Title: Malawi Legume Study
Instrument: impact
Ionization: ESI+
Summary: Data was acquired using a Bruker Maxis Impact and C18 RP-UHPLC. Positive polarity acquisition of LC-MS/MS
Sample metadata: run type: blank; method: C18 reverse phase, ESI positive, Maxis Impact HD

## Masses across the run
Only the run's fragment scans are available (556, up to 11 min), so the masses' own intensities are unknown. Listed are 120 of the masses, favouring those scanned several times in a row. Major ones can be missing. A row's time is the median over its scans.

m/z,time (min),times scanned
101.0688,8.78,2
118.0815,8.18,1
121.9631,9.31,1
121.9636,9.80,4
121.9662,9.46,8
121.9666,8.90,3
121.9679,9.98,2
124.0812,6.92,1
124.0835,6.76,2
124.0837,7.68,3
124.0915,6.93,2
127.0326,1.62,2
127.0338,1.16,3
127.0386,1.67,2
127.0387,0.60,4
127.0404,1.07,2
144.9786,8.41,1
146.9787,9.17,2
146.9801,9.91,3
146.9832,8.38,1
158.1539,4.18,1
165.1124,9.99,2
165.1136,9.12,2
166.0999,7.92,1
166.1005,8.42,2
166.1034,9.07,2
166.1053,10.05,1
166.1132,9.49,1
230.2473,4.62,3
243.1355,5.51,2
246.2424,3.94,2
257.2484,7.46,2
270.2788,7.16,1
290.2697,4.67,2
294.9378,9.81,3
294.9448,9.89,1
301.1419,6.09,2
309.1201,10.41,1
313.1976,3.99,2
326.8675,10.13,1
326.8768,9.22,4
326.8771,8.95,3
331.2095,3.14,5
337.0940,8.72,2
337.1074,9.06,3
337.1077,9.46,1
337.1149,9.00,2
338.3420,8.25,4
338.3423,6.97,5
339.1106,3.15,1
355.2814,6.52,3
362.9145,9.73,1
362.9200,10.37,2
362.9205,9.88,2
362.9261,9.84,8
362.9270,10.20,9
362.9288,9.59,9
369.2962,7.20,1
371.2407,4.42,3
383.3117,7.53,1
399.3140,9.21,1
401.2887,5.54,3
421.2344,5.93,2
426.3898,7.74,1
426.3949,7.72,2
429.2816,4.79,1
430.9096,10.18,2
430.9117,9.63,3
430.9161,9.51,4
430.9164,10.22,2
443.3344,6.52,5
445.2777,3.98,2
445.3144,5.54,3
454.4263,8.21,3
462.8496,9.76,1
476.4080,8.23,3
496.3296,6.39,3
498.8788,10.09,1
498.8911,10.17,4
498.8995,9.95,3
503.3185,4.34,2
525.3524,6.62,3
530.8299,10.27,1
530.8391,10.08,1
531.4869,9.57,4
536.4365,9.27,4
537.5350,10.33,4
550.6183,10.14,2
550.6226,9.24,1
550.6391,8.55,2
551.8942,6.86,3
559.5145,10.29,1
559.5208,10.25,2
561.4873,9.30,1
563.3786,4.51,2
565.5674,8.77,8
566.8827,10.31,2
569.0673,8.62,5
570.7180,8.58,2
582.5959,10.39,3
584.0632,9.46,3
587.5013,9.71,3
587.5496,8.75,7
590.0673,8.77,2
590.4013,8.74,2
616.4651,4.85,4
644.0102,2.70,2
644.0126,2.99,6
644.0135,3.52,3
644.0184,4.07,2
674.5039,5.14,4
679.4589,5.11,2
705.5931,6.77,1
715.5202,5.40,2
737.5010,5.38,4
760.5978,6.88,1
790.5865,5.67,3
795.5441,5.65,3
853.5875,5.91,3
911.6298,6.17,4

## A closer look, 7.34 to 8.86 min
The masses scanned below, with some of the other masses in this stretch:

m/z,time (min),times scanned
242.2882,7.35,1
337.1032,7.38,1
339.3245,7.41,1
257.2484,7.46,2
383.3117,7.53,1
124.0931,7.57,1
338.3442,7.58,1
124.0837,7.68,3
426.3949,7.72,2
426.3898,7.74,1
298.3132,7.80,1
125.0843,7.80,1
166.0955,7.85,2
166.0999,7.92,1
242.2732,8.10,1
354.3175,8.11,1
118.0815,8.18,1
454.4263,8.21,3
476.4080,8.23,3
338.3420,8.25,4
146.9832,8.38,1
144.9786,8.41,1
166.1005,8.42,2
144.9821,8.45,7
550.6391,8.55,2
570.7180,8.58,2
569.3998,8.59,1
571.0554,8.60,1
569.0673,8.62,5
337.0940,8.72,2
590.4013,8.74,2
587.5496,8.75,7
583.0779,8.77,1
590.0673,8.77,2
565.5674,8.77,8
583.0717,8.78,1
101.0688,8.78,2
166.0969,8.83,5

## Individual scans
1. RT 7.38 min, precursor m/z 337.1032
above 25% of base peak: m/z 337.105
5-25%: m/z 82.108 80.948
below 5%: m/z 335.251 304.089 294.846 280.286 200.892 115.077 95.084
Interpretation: Composition C18H18NaO5+; not identified further. Another ion of the same compound would help confirm this.

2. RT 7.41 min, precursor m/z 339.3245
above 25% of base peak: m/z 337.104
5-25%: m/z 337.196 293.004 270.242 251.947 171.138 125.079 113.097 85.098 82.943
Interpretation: Composition C22H43O2+; not identified further. This scan alone may not settle the call. Much of the strong signal is not assigned to this ion.

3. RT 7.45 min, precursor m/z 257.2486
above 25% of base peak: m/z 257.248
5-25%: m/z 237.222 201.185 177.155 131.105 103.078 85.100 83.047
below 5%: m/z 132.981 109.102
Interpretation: Best ion formula, uncertain: C16H33O2+.

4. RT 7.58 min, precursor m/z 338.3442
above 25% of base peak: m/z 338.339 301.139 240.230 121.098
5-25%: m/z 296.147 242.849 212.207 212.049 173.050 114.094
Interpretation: Best ion formula, uncertain: C22H44NO+. This scan alone may not settle the call.

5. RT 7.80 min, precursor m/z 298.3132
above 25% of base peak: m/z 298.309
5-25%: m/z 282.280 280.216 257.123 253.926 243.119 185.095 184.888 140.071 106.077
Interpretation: Best ion formula, uncertain: C19H40NO+. This scan alone may not settle the call.

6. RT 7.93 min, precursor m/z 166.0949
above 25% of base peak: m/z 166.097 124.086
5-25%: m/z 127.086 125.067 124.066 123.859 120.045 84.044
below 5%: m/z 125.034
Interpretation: Likely formula C8H11N3O ([M+H]+, ion C8H12N3O+).
Peak formulas, by exact mass: 84.044: C4H6NO+ (loss of C4H6N2) | 120.045: C7H6NO+ (loss of CH6N2) | 124.086: C6H10N3+ (loss of C2H2O) | 127.086: C6H11N2O+ (loss of C2HN) | 166.097: C8H12N3O+ (precursor)

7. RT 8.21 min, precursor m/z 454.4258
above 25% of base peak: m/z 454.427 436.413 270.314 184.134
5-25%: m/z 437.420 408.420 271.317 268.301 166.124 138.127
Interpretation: [M+H]+ of C28H55NO3; a weak lead is 10-(octadecylamino)-10-oxodecanoic acid, CCCCCCCCCCCCCCCCCCNC(=O)CCCCCCCCC(=O)O or something close to it. Likely class: Fatty Acyls.
Peak formulas, by exact mass: 138.127: C9H16N+ | 184.134: C10H18NO2+ | 268.301: C18H38N+ (loss of C10H18O3) | 270.314: C18H40N+ (loss of C10H16O3) | 408.420: C27H54NO+ (loss of CH2O2) | 436.413: C28H54NO2+ (loss of H2O) | 454.427: C28H56NO3+ (precursor)

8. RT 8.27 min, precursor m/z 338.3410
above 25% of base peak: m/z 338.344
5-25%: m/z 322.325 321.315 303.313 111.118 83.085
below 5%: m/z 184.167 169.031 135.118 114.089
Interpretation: Probably FA 22:1 amide, C22H43NO, as [M+H]+.

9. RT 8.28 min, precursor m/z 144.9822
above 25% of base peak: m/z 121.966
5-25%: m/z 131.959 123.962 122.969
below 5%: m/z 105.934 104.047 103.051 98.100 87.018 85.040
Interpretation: Likely inorganic or metal-containing ion.

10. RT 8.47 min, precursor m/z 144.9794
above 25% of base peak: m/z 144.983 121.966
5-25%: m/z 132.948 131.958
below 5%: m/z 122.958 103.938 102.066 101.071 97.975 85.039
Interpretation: Likely inorganic or metal-containing ion.

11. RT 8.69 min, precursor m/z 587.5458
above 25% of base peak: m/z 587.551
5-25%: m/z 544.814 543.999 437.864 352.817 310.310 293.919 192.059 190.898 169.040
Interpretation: Best ion formula, uncertain: C36H72N2NaO2+. Another ion of the same compound would help confirm this.

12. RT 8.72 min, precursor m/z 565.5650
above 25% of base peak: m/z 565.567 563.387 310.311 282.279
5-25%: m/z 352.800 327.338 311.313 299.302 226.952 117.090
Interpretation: Best ion formula, uncertain: C36H73N2O2+.
Structure candidates for C36H72N2O2 [M+H]+, most likely first: N-[2-(hexadecanoylamino)ethyl]octadecanamide, CCCCCCCCCCCCCCCCCC(=O)NCCNC(=O)CCCCCCCCCCCCCCC: 0.29 | N-[4-(hexadecanoylamino)butyl]hexadecanamide, CCCCCCCCCCCCCCCC(=O)NCCCCNC(=O)CCCCCCCCCCCCCCC: 0.06 | none of these: 0.65
Peak formulas, by exact mass: 117.090: C6H13O2+ | 282.279: C18H36NO+ | 310.311: C20H40NO+ | 327.338: C20H43N2O+ | 565.567: C36H73N2O2+ (precursor)

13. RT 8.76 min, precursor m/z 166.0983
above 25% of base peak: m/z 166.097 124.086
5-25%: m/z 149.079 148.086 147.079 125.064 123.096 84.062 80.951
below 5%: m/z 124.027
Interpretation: Likely formula C8H11N3O ([M+H]+, ion C8H12N3O+). This scan alone may not settle the call.
Structure candidates for C8H11N3O [M+H]+, most likely first: N-(2,5-dimethylpyrimidin-4-yl)acetamide, CC(=O)Nc1nc(C)ncc1C (in silico): 0.07 | CC(=O)Nc1cnc(C)nc1C (in silico): 0.03 | CC(=O)Nc1nc(C)cnc1C (in silico): 0.03 | none of these: 0.87
Peak formulas, by exact mass: 124.086: C6H10N3+ (loss of C2H2O) | 148.086: C8H10N3+ (loss of H2O) | 166.097: C8H12N3O+ (precursor)

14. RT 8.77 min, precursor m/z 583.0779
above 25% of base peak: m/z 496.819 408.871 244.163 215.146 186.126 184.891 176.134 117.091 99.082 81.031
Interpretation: Likely inorganic or metal-containing ion. This scan alone may not settle the call.

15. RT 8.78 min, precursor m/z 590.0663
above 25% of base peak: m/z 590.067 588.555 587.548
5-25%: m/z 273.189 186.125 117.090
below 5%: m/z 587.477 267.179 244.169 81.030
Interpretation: Likely inorganic or metal-containing ion. This scan alone may not settle the call.

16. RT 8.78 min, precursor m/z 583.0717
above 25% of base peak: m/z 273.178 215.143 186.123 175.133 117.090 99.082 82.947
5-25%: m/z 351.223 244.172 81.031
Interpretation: Likely inorganic or metal-containing ion. This scan alone may not settle the call.

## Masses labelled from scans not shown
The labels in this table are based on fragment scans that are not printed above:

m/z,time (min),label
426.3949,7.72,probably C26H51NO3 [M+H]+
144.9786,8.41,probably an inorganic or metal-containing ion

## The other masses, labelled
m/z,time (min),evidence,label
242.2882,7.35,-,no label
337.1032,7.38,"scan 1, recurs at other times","probably C18H18NaO5+ (perhaps background, or a peak's tail)"
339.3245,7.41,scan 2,probably C22H43O2+ (the spectrum may be mixed)
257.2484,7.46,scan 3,tentatively C16H33O2+
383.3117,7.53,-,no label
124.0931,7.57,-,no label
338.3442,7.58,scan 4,tentatively C22H44NO+
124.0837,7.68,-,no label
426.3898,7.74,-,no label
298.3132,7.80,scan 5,tentatively C19H40NO+
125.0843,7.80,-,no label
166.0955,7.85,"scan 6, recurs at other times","probably C8H11N3O [M+H]+ (perhaps background, or a peak's tail)"
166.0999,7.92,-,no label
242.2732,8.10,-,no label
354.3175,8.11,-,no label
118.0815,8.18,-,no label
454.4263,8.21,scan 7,"tentatively 10-(octadecylamino)-10-oxodecanoic acid or an isomer, C28H55NO3 [M+H]+, usually a lab contaminant"
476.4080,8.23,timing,"probably [M+Na]+ of the molecule that gives 454.4263 (tentatively 10-(octadecylamino)-10-oxodecanoic acid or an isomer), usually a lab contaminant"
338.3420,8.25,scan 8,"likely FA 22:1 amide, C22H43NO [M+H]+, usually a lab contaminant"
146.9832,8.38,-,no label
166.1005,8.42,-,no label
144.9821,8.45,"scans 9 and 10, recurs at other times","probably an inorganic or metal-containing ion (perhaps background, or a peak's tail)"
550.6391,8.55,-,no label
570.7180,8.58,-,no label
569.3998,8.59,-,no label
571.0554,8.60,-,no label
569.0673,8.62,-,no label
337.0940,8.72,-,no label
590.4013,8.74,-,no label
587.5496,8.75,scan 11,tentatively C36H72N2NaO2+
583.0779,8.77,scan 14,probably an inorganic or metal-containing ion
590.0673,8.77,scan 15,probably an inorganic or metal-containing ion
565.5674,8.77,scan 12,tentatively C36H73N2O2+
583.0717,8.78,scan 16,probably an inorganic or metal-containing ion
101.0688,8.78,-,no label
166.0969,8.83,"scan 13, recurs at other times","probably C8H11N3O [M+H]+ (perhaps background, or a peak's tail)"

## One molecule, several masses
- At 8.21 min, 2 masses probably come from one molecule, tentatively 10-(octadecylamino)-10-oxodecanoic acid or an isomer (C28H55NO3), usually a lab contaminant: 454.4263 [M+H]+ and 476.4080 [M+Na]+.